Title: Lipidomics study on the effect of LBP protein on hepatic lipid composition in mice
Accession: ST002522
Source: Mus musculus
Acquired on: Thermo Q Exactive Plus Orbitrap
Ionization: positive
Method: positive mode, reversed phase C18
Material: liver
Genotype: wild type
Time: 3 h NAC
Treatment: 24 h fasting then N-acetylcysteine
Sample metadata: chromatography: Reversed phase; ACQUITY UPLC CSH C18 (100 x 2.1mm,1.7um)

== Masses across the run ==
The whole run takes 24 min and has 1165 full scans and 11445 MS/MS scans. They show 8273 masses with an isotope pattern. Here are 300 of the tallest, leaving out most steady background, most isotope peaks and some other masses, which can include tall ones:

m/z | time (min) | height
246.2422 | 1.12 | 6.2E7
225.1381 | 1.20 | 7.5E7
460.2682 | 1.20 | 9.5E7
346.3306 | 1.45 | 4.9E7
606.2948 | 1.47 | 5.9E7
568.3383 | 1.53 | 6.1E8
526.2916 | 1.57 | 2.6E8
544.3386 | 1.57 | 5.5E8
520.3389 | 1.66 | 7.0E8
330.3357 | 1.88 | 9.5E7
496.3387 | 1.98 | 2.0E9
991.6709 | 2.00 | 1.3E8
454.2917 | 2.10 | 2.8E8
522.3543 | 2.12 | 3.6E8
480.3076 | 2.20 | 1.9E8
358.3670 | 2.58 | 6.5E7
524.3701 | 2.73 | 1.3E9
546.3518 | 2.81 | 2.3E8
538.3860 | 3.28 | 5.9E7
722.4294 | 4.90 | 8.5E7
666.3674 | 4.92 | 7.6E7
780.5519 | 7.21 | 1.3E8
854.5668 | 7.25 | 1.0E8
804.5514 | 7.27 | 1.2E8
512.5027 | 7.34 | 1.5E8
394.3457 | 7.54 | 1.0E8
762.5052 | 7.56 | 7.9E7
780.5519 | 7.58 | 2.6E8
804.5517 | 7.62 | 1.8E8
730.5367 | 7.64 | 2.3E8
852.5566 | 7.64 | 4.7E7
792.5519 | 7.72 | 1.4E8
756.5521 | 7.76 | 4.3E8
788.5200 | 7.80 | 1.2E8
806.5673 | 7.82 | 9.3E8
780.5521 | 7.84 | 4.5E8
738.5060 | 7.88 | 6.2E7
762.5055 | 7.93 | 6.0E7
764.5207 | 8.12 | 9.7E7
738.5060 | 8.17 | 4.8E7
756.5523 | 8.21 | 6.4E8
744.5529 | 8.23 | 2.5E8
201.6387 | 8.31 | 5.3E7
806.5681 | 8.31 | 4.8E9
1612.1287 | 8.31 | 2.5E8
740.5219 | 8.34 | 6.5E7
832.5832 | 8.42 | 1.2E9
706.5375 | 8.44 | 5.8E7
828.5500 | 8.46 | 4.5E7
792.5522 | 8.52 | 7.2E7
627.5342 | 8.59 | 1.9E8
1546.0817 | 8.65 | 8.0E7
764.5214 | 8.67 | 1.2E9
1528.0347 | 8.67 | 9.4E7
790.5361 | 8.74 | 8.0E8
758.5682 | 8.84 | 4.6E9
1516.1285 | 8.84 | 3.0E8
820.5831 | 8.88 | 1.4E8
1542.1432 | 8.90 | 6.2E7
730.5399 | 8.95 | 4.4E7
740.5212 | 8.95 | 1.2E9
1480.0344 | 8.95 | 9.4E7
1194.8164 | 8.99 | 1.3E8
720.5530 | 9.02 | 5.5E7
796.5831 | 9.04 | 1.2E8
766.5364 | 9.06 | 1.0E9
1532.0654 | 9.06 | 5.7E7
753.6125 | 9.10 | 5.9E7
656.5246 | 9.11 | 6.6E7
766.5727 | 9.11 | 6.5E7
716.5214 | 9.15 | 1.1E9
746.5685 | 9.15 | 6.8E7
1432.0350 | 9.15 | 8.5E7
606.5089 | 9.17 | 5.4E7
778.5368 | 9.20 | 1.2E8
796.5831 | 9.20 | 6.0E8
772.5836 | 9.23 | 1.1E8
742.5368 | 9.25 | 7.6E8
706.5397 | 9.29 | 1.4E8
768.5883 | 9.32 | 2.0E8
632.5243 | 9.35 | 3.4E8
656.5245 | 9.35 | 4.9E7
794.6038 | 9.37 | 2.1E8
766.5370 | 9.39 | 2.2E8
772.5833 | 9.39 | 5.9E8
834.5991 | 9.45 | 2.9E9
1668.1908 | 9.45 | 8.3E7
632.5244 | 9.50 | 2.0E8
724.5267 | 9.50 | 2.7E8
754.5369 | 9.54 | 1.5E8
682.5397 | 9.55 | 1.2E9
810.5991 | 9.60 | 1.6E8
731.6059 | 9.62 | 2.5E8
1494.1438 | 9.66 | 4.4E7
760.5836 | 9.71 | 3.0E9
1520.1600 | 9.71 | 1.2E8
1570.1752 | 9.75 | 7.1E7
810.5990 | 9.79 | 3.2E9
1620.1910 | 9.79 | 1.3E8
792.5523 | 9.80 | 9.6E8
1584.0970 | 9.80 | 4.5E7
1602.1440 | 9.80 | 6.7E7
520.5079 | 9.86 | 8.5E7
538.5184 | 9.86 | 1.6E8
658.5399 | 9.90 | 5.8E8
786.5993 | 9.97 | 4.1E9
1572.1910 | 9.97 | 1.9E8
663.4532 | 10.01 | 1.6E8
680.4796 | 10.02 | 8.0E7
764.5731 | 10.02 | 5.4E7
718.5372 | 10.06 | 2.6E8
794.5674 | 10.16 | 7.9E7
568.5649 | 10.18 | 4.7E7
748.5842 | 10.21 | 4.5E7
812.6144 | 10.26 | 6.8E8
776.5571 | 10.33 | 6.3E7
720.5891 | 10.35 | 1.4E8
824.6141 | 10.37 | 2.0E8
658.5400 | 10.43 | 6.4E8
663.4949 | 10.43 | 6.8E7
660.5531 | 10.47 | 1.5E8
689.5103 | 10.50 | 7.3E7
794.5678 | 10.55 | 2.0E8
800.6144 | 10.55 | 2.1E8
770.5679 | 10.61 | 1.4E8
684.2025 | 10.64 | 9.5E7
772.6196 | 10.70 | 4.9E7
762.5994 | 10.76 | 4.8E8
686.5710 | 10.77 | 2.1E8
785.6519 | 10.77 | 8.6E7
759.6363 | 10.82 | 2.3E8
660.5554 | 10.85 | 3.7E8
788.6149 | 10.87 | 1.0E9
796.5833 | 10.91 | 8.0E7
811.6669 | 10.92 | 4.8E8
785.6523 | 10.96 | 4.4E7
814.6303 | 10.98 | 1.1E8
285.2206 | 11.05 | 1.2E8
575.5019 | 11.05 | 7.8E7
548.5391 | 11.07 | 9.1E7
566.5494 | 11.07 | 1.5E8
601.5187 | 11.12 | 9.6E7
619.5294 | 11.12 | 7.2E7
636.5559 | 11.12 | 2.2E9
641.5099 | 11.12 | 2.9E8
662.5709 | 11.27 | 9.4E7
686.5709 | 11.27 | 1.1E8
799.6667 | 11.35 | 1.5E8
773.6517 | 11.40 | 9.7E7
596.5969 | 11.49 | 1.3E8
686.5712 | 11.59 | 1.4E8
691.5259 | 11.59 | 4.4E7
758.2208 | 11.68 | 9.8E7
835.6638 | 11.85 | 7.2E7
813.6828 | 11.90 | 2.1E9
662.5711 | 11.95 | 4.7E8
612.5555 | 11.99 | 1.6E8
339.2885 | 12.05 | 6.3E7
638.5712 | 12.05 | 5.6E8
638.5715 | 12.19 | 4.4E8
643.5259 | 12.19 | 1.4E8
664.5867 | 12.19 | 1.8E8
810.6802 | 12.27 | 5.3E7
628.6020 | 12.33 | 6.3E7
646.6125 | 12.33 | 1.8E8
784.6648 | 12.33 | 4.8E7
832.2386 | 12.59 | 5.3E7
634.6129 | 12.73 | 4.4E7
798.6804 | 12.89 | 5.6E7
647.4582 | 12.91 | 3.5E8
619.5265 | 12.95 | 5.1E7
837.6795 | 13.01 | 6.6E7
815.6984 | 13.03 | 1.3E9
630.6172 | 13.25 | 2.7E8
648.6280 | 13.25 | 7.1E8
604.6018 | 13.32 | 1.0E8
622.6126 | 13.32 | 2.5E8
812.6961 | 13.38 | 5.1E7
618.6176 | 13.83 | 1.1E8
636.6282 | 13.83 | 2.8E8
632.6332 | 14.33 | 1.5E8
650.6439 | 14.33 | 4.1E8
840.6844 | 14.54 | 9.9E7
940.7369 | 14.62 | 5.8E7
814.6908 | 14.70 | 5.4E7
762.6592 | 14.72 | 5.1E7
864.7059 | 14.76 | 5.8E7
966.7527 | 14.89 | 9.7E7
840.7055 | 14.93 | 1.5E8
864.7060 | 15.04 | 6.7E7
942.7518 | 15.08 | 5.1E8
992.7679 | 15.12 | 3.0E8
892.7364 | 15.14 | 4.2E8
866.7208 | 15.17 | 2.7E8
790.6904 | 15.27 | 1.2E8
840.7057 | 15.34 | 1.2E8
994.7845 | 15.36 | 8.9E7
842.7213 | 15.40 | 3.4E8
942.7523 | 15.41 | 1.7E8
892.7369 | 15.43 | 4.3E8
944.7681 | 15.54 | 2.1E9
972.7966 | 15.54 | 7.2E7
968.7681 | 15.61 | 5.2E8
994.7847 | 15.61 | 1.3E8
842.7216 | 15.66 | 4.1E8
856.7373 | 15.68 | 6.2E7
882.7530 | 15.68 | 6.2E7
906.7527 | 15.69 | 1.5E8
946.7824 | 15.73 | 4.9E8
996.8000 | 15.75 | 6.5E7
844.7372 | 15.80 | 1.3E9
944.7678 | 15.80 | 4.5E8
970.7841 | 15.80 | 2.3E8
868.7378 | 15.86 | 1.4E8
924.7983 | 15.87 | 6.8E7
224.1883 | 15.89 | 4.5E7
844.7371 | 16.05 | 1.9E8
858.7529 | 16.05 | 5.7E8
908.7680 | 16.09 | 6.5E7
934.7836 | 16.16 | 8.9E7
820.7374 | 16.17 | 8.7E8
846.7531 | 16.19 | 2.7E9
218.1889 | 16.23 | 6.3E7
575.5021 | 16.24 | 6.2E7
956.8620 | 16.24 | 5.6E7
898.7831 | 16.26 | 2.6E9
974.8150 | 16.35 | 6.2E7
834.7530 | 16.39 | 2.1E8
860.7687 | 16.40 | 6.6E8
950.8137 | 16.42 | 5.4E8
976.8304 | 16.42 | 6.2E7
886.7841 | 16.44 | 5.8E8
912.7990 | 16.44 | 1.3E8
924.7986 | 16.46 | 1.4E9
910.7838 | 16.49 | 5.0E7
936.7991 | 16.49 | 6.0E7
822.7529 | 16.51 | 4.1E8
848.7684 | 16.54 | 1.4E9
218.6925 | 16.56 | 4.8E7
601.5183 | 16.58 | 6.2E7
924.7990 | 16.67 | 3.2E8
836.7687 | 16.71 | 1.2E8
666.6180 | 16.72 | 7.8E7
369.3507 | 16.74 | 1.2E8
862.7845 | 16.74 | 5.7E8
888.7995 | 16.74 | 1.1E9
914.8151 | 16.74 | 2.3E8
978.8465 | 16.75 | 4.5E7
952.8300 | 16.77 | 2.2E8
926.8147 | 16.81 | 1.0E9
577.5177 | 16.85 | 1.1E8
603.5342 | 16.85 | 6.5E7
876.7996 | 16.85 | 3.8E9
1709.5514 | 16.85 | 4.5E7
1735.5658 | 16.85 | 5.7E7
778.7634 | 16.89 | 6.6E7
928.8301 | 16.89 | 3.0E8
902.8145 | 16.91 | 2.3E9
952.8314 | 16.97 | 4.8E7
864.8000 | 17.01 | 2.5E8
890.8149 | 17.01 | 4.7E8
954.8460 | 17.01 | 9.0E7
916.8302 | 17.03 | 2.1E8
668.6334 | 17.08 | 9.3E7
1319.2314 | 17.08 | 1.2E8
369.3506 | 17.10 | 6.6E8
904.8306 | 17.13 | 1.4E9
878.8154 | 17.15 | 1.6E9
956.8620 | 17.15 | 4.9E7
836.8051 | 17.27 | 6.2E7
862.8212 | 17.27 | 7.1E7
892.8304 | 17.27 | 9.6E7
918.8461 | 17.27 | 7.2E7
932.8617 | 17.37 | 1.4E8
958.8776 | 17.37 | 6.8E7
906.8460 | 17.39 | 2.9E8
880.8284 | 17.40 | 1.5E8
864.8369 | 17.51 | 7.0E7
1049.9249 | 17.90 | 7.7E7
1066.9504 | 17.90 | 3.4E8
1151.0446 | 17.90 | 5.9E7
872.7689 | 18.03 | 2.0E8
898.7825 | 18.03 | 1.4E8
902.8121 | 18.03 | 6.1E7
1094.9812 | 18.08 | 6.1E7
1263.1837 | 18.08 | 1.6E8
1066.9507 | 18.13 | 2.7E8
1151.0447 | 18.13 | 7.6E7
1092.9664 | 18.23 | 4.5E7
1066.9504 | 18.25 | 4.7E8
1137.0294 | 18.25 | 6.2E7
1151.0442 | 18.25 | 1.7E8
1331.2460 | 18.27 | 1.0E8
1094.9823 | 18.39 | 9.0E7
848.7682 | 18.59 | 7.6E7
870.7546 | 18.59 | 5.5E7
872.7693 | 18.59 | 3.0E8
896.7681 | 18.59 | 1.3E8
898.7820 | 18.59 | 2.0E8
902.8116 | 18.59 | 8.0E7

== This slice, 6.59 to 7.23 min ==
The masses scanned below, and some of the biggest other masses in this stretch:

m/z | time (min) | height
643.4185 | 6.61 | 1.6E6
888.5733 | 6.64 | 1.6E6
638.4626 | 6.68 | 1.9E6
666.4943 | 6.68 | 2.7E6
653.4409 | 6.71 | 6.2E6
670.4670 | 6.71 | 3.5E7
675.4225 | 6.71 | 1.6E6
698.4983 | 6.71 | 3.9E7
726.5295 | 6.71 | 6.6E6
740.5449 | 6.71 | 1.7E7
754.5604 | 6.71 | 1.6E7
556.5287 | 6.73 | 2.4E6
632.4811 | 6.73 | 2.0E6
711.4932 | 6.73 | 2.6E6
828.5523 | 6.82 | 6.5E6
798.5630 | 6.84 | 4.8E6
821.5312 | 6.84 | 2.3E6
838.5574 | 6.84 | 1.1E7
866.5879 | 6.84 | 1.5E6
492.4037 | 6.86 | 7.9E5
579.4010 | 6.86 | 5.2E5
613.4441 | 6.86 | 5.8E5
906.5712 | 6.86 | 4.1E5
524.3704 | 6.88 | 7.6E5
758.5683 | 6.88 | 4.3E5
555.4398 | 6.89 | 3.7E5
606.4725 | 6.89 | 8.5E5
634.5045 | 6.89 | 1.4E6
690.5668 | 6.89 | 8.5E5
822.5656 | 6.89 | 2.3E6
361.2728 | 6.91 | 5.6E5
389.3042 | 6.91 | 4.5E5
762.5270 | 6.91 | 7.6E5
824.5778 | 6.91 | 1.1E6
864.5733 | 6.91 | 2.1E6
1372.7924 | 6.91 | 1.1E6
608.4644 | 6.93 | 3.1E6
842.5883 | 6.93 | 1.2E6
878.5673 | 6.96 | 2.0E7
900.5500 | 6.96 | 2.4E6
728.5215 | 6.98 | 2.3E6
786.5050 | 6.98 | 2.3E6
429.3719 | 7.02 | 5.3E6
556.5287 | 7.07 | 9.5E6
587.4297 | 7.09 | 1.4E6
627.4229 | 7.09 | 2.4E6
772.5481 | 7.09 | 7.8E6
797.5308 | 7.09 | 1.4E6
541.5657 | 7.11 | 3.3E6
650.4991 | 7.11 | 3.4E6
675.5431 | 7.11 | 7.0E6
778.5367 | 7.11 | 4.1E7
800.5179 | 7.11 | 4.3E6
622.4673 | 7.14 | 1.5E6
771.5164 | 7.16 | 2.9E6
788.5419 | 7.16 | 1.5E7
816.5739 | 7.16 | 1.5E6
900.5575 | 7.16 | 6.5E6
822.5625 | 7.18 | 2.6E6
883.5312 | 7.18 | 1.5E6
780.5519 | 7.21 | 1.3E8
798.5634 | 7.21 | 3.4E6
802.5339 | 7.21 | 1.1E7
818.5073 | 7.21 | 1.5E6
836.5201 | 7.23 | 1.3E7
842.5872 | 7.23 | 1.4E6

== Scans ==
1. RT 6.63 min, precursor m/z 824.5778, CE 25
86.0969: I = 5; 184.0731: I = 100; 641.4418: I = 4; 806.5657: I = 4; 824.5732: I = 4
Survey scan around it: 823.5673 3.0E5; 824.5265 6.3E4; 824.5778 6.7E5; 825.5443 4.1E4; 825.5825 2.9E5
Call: Lipid PC 38:5;O (C46H82NO9P, [M+H]+); chains and positions are not fixed.
Peak formulas, by exact mass:
- 86.0969 C5H12N+
- 184.0731 C5H15NO4P+
- 824.5732 C46H83NO9P+ (precursor)

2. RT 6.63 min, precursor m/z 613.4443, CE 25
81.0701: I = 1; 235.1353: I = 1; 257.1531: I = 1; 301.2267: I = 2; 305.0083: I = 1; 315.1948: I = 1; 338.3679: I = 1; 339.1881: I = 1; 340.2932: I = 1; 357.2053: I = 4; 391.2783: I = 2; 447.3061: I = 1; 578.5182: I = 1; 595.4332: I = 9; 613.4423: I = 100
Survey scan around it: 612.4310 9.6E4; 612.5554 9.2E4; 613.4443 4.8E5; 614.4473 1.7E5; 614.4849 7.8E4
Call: Best ion formula, uncertain: C36H62NaO6+.
Peak formulas, by exact mass:
- 81.0701 C6H9+
- 257.1531 C17H21O2+
- 357.2053 C20H30NaO4+
- 595.4332 C36H60NaO5+
- 613.4423 C36H62NaO6+ (precursor)

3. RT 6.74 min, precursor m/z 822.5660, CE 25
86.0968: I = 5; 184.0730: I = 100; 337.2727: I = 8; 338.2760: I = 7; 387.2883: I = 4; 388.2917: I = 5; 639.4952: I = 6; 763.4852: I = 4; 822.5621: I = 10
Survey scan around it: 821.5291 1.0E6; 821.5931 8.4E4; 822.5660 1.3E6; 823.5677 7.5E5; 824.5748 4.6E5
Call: C46H81NO9P+; most likely C46H80NO9P as [M+H]+. No structure assigned. Class: Glycerophospholipids.
Peak formulas, by exact mass:
- 86.0968 C5H12N+
- 184.0730 C5H15NO4P+
- 639.4952 C34H72O8P+
- 822.5621 C46H81NO9P+ (precursor)

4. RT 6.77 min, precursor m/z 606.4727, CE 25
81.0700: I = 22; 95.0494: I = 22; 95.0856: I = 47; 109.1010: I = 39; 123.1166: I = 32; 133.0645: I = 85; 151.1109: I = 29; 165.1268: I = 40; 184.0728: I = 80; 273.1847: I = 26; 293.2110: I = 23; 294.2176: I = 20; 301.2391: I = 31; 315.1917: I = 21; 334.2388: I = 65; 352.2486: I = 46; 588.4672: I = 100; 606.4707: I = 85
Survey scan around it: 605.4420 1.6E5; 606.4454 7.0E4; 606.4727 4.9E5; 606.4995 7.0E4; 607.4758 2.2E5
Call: By mass alone: 123.1166 C9H15+, 109.1010 C8H13+, 95.0856 C7H11+, 95.0494 C6H7O+, 81.0700 C6H9+.

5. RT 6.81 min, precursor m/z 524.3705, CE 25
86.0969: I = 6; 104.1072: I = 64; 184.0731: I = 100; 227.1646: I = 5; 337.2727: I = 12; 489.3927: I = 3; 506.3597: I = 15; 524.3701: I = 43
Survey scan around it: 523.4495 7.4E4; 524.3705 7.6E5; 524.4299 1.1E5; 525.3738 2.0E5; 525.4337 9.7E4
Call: Level 3: LPC 18:0 | C26H54NO7P | [M+H]+. Branching and the place of the chain on the backbone are not determined.
Peak formulas, by exact mass:
- 86.0969 C5H12N+
- 104.1072 C5H14NO+
- 184.0731 C5H15NO4P+
- 227.1646 C13H23O3+
- 506.3597 C26H53NO6P+
- 524.3701 C26H55NO7P+ (precursor)

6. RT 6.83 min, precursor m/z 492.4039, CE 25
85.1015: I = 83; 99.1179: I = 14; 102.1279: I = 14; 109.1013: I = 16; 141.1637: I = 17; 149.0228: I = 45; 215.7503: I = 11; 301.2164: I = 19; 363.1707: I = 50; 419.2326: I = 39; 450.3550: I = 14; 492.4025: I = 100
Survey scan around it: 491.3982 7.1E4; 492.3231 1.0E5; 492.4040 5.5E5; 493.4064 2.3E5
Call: By mass alone: 141.1637 C10H21+, 109.1013 C8H13+, 102.1279 C6H16N+, 85.1015 C6H13+.

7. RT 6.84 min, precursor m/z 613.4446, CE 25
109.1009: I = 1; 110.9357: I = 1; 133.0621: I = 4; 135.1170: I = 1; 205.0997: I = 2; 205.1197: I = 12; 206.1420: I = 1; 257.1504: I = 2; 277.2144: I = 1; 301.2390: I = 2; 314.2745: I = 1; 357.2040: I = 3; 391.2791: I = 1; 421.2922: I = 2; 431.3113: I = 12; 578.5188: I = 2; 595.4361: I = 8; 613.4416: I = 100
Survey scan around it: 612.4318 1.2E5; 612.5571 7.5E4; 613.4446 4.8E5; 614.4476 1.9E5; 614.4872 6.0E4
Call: Losses from the precursor: H2O to 595.4361. By mass alone: 135.1170 C10H15+, 109.1009 C8H13+.

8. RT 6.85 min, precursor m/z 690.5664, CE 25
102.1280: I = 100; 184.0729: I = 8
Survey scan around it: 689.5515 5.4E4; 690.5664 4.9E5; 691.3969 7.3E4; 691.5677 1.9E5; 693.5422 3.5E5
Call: Best ion formula, uncertain: C42H76NO6+. Another ion of the same compound would help confirm this.
Peak formulas, by exact mass:
- 102.1280 C6H16N+

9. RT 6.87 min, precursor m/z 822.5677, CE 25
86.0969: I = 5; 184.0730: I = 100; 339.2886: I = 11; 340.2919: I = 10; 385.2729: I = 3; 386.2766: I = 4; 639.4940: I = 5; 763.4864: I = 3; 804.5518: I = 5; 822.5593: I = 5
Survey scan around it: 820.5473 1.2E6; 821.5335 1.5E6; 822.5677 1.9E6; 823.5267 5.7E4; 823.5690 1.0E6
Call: Likely the lipid PC 38:6;O (C46H80NO9P, [M+H]+).
Peak formulas, by exact mass:
- 86.0969 C5H12N+
- 184.0730 C5H15NO4P+
- 339.2886 C21H39O3+
- 804.5518 C46H79NO8P+
- 822.5593 C46H81NO9P+ (precursor)

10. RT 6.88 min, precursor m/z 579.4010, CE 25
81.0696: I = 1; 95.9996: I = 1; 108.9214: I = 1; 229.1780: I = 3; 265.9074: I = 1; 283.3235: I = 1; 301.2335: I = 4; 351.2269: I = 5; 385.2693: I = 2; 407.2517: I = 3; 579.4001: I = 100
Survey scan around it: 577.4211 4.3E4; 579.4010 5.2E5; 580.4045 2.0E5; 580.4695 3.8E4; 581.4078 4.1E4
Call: Best ion formula, uncertain: C35H56NaO5+. This scan alone may not settle the call.

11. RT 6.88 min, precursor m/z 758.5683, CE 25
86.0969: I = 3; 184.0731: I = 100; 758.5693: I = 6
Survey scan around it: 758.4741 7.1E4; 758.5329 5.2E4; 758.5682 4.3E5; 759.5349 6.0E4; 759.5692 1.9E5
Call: phosphatidylcholine; PC 34:2; C42H80NO8P; [M+H]+. Only the total of carbons and double bonds is known.
Peak formulas, by exact mass:
- 184.0731 C5H15NO4P+
- 758.5693 C42H81NO8P+ (precursor)

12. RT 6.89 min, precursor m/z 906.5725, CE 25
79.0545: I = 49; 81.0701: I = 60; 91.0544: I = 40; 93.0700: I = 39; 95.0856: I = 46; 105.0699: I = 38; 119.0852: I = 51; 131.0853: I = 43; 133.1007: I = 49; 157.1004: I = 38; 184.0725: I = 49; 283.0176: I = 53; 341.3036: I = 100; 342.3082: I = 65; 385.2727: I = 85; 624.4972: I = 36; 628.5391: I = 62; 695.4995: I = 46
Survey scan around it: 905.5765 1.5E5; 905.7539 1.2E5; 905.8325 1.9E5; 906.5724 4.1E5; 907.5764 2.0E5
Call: By mass alone: 133.1007 C10H13+, 131.0853 C10H11+, 119.0852 C9H11+, 105.0699 C8H9+, 95.0856 C7H11+, 93.0700 C7H9+, 91.0544 C7H7+, 81.0701 C6H9+, 79.0545 C6H7+. Possible markers: 91.0544 (benzyl or tropylium).

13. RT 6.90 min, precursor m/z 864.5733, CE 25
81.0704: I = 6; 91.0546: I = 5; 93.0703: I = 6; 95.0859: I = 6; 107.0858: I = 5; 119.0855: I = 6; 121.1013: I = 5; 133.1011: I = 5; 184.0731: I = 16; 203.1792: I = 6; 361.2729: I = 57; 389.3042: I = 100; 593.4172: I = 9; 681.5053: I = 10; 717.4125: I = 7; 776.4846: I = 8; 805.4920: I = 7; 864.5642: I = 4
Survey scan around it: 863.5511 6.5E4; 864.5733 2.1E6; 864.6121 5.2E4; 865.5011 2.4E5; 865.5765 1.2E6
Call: C48H83NO10P+; most likely C48H82NO10P as [M+H]+. No structure assigned. Class: Glycerophospholipids.
Peak formulas, by exact mass:
- 81.0704 C6H9+
- 91.0546 C7H7+
- 93.0703 C7H9+
- 95.0859 C7H11+
- 107.0858 C8H11+
- 119.0855 C9H11+
- 121.1013 C9H13+
- 133.1011 C10H13+
- 184.0731 C5H15NO4P+
- 203.1792 C15H23+
- 361.2729 C23H37O3+
- 389.3042 C25H41O3+
- 593.4172 C31H62O8P+
- 776.4846 C43H71NO9P+

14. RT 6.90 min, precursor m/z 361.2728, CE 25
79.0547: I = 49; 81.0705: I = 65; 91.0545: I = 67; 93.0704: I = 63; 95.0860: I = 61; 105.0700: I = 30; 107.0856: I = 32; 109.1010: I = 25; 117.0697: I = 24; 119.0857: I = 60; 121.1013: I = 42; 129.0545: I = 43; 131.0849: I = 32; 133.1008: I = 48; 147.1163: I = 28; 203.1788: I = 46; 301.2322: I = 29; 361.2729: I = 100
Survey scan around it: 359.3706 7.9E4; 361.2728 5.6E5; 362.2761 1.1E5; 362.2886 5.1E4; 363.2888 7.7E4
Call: Appears at about the same time as scan 13, which has this ion among its fragments, so it may be a piece formed before the scan. From this scan alone: Ion formula C23H37O3+; adduct and structure open.
Peak formulas, by exact mass:
- 79.0547 C6H7+
- 81.0705 C6H9+
- 91.0545 C7H7+
- 93.0704 C7H9+
- 95.0860 C7H11+
- 105.0700 C8H9+
- 107.0856 C8H11+
- 109.1010 C8H13+
- 117.0697 C9H9+
- 119.0857 C9H11+
- 121.1013 C9H13+
- 129.0545 C6H9O3+
- 131.0849 C10H11+
- 133.1008 C10H13+
- 147.1163 C11H15+
- 361.2729 C23H37O3+ (precursor)

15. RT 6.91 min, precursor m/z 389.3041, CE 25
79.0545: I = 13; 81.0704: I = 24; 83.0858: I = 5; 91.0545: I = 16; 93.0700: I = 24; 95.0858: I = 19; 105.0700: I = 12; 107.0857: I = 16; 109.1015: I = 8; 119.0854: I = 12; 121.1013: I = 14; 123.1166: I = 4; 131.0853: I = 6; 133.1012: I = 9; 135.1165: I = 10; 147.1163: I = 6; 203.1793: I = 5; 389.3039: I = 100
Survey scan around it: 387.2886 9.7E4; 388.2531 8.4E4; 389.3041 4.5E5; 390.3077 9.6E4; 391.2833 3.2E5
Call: Elutes with scan 13, whose fragments include this mass, so it may be a piece broken off in the ion source. From this scan alone: Ion formula C25H41O3+; adduct and structure open.
Peak formulas, by exact mass:
- 79.0545 C6H7+
- 81.0704 C6H9+
- 83.0858 C6H11+
- 91.0545 C7H7+
- 93.0700 C7H9+
- 95.0858 C7H11+
- 105.0700 C8H9+
- 107.0857 C8H11+
- 109.1015 C8H13+
- 119.0854 C9H11+
- 121.1013 C9H13+
- 123.1166 C9H15+
- 131.0853 C10H11+
- 133.1012 C10H13+
- 135.1165 C10H15+
- 147.1163 C11H15+
- 203.1793 C15H23+
- 389.3039 C25H41O3+ (precursor)

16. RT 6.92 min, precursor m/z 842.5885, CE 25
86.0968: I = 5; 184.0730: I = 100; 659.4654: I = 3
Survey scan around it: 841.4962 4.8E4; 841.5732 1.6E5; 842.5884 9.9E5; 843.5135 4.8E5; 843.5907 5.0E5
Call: Tentatively the lipid PC 38:4;O2 (C46H84NO10P, [M+H]+).
Peak formulas, by exact mass:
- 86.0968 C5H12N+
- 184.0730 C5H15NO4P+

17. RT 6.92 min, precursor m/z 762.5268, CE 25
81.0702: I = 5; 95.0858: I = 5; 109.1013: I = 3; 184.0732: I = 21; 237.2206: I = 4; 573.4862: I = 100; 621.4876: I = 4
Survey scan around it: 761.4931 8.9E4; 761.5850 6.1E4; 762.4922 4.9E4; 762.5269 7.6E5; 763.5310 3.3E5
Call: Ion formula C40H77NO10P+; adduct and structure open.

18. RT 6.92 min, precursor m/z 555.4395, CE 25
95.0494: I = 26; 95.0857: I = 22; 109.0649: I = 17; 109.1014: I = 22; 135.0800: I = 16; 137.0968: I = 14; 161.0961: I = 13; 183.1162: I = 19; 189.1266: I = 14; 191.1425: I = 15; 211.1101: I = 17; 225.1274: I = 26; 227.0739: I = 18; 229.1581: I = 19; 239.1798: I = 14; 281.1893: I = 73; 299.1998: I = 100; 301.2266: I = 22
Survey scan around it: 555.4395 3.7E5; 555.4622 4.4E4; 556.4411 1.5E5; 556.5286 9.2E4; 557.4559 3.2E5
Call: Ion formula C36H59O4+; adduct and structure open.
Peak formulas, by exact mass:
- 95.0494 C6H7O+
- 95.0857 C7H11+
- 109.0649 C7H9O+
- 109.1014 C8H13+
- 135.0800 C9H11O+
- 137.0968 C9H13O+
- 161.0961 C11H13O+
- 191.1425 C13H19O+
- 225.1274 C16H17O+
- 239.1798 C18H23+
- 281.1893 C20H25O+

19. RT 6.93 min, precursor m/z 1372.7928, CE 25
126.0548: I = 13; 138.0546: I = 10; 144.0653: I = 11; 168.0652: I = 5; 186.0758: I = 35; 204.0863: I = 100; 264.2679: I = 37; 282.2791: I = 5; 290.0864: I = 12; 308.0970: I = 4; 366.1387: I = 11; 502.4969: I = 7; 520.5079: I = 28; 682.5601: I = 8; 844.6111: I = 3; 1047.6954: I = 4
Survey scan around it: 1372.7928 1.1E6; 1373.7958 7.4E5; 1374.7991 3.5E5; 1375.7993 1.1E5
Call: Tentatively CCCCCCCCCCCCCC=CC(O)C(COC1OC(CO)C(OC2OC(CO)C(OC3OC(CO)C(O)C(O)C3NC(C)=O)C(OC3(C(=O)O)CC(O)C(NC(=O)CO)C(C(O)C(O)CO)O3)C2O)C(O)C1O)NC(=O)CCCCCCCCCCCCCCC or a related isomer (C65H117N3O27, [M+H]+). Class: Sphingolipids.
Ranked candidates for C65H117N3O27 [M+H]+:
- CCCCCCCCCCCCCC=CC(O)C(COC1OC(CO)C(OC2OC(CO)C(OC3OC(CO)C(O)C(O)C3NC(C)=O)C(OC3(C(=O)O)CC(O)C(NC(=O)CO)C(C(O)C(O)CO)O3)C2O)C(O)C1O)NC(=O)CCCCCCCCCCCCCCC (38%)
- none of these (62%)
Peak formulas, by exact mass:
- 126.0548 C6H8NO2+
- 138.0546 C7H8NO2+
- 144.0653 C6H10NO3+
- 168.0652 C8H10NO3+
- 186.0758 C8H12NO4+
- 204.0863 C8H14NO5+
- 264.2679 C18H34N+
- 282.2791 C18H36NO+
- 290.0864 C11H16NO8+
- 308.0970 C11H18NO9+
- 366.1387 C14H24NO10+
- 502.4969 C29H64N3O3+

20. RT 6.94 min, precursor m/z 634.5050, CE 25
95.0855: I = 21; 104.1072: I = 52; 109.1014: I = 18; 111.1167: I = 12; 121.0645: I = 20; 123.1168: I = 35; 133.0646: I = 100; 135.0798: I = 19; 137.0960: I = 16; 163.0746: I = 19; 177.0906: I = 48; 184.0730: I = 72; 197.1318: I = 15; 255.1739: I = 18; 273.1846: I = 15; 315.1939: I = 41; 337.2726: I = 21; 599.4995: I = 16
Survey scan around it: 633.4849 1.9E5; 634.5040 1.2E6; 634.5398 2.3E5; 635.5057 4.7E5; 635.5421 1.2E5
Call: By mass alone: 123.1168 C9H15+, 111.1167 C8H15+, 109.1014 C8H13+, 104.1072 C5H14NO+, 95.0855 C7H11+. Possible markers: 104.1072 (choline).

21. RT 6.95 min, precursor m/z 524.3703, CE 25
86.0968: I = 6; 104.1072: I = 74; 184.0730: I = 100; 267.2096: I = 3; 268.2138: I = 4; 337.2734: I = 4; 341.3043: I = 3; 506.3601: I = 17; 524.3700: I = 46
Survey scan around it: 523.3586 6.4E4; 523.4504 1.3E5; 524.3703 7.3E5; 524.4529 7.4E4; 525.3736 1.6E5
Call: [M+H]+ of LPC 18:0, C26H54NO7P (rule-based lipid annotation).
Peak formulas, by exact mass:
- 86.0968 C5H12N+
- 104.1072 C5H14NO+
- 184.0730 C5H15NO4P+
- 506.3601 C26H53NO6P+
- 524.3700 C26H55NO7P+ (precursor)

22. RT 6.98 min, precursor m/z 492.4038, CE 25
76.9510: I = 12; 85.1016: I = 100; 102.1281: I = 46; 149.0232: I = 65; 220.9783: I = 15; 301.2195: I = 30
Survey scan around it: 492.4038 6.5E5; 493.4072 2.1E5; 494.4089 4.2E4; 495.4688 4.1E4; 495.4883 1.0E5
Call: Ion formula C30H54NO4+; adduct and structure open.
Peak formulas, by exact mass:
- 85.1016 C6H13+
- 149.0232 C8H5O3+

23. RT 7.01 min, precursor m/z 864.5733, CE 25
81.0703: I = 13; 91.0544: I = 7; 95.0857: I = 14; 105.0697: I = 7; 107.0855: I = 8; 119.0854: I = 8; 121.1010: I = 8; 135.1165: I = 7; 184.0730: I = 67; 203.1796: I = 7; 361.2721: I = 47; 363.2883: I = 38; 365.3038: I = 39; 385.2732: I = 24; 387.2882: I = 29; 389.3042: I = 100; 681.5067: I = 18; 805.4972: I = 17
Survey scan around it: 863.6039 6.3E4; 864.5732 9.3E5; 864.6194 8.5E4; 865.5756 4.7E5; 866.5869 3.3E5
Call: Comes out with scan 16, and the two masses fit one molecule, C46H84NO10P, as [M+H]+ there and [M+Na]+ here. From this scan alone: C48H83NO10P+; most likely C48H82NO10P as [M+H]+. No structure assigned. Class: Glycerophospholipids.
Peak formulas, by exact mass:
- 81.0703 C6H9+
- 91.0544 C7H7+
- 95.0857 C7H11+
- 105.0697 C8H9+
- 107.0855 C8H11+
- 119.0854 C9H11+
- 121.1010 C9H13+
- 135.1165 C10H15+
- 184.0730 C5H15NO4P+
- 203.1796 C15H23+
- 389.3042 C25H41O3+
- 681.5067 C36H74O9P+

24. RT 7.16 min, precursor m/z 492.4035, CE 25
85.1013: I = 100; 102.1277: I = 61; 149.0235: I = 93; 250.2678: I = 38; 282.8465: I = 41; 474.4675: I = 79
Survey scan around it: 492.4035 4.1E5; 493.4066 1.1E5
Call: Best ion formula, uncertain: C30H54NO4+.
Peak formulas, by exact mass:
- 85.1013 C6H13+
- 149.0235 C8H5O3+

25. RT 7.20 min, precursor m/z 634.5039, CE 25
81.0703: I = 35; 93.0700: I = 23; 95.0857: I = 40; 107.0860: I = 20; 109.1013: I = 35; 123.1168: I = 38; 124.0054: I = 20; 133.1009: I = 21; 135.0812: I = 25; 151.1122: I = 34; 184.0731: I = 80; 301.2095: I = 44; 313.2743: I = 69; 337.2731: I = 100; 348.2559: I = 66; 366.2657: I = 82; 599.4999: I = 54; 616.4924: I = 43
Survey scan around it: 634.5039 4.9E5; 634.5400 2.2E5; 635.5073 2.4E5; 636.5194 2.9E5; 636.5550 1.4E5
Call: By mass alone: 151.1122 C10H15O+, 135.0812 C9H11O+, 133.1009 C10H13+, 123.1168 C9H15+, 109.1013 C8H13+, 107.0860 C8H11+, 95.0857 C7H11+, 93.0700 C7H9+, 81.0703 C6H9+.

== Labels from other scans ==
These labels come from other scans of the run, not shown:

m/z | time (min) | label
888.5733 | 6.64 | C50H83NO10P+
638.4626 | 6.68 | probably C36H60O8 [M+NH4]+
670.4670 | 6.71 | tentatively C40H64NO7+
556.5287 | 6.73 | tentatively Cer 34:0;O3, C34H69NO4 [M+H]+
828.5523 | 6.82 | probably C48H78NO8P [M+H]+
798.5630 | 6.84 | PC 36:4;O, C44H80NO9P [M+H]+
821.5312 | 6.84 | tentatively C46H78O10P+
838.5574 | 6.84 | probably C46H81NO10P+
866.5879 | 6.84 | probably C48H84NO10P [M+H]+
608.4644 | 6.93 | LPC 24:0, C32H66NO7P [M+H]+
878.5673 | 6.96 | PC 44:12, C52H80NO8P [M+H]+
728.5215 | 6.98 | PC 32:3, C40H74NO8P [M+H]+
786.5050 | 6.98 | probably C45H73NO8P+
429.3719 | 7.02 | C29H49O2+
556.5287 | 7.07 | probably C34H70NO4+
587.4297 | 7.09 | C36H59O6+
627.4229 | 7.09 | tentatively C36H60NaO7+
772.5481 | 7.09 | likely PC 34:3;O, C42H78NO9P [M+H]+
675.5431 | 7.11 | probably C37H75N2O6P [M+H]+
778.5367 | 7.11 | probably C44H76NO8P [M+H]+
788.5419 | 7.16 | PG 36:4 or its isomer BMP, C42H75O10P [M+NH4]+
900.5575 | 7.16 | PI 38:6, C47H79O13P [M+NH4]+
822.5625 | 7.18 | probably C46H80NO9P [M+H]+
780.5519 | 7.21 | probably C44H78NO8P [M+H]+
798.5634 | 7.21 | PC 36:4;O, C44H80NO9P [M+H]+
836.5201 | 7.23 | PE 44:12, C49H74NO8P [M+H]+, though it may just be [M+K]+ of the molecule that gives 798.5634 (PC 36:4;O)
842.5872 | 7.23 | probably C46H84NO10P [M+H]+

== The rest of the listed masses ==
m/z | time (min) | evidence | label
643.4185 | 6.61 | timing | probably [M+Na]+ of the molecule that gives 638.4626 (C36H60O8)
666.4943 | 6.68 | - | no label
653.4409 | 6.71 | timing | probably [M+H]+ of the molecule that gives 670.4670 (tentatively C40H60O7)
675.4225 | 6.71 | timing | probably [M+Na]+ of the molecule that gives 670.4670 (tentatively C40H60O7)
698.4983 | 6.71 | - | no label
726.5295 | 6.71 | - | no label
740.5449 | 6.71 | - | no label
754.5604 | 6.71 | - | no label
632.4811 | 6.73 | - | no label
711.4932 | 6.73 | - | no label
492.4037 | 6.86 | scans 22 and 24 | C30H54NO4+
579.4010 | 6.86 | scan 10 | tentatively C35H56NaO5+
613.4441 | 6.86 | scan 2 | tentatively C36H62NaO6+
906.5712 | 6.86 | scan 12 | no label
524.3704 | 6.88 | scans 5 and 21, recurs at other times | LPC 18:0, C26H54NO7P [M+H]+ (perhaps background, or a peak's tail)
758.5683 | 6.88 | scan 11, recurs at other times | PC 34:2, C42H80NO8P [M+H]+ (perhaps background, or a peak's tail)
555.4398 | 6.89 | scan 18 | C36H59O4+
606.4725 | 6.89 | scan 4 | no label
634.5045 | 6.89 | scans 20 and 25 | no label
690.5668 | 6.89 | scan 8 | tentatively C42H76NO6+
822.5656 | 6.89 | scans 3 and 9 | likely PC 38:6;O, C46H80NO9P [M+H]+
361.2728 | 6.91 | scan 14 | C23H37O3+
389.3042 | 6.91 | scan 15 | C25H41O3+
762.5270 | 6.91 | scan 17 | probably C40H77NO10P+
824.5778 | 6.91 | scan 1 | PC 38:5;O, C46H82NO9P [M+H]+
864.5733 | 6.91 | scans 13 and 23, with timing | probably C48H82NO10P [M+H]+, though it may just be [M+Na]+ of the molecule that gives 842.5883 (tentatively PC 38:4;O2)
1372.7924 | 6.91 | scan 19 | tentatively CCCCCCCCCCCCCC=CC(O)C(COC1OC(CO)C(OC2OC(CO)C(OC3OC(CO)C(O)C(O)C3NC(C)=O)C(OC3(C(=O)O)CC(O)C(NC(=O)CO)C(C(O)C(O)CO)O3)C2O)C(O)C1O)NC(=O)CCCCCCCCCCCCCCC or an isomer, C65H117N3O27 [M+H]+
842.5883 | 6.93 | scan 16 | tentatively PC 38:4;O2, C46H84NO10P [M+H]+
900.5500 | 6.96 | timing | probably [M+Na]+ of the molecule that gives 878.5673 (PC 44:12)
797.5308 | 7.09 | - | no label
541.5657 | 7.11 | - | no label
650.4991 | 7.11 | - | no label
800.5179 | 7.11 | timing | probably [M+Na]+ of the molecule that gives 778.5367 (C44H76NO8P)
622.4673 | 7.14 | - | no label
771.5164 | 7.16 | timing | probably [M+H]+ of the molecule that gives 788.5419 (PG 36:4 or its isomer BMP)
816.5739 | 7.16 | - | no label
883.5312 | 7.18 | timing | probably [M+H]+ of the molecule that gives 900.5575 (PI 38:6)
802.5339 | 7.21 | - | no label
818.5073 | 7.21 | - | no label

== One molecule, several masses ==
- At 6.68 min, 2 masses probably come from one molecule, C36H60O8: 638.4626 [M+NH4]+ and 643.4185 [M+Na]+.
- At 6.71 min, 3 masses probably come from one molecule, C40H60O7: 670.4670 [M+NH4]+, 653.4409 [M+H]+ and 675.4225 [M+Na]+.
- At 6.96 min, 2 masses probably come from one molecule, PC 44:12 (C52H80NO8P): 878.5673 [M+H]+ and 900.5500 [M+Na]+.
- At 7.11 min, 2 masses probably come from one molecule, C44H76NO8P: 778.5367 [M+H]+ and 800.5179 [M+Na]+.
- At 7.16 min, 2 masses probably come from one molecule, PG 36:4 or its isomer BMP (C42H75O10P): 788.5419 [M+NH4]+ and 771.5164 [M+H]+.
- At 7.16 min, 2 masses probably come from one molecule, PI 38:6 (C47H79O13P): 900.5575 [M+NH4]+ and 883.5312 [M+H]+.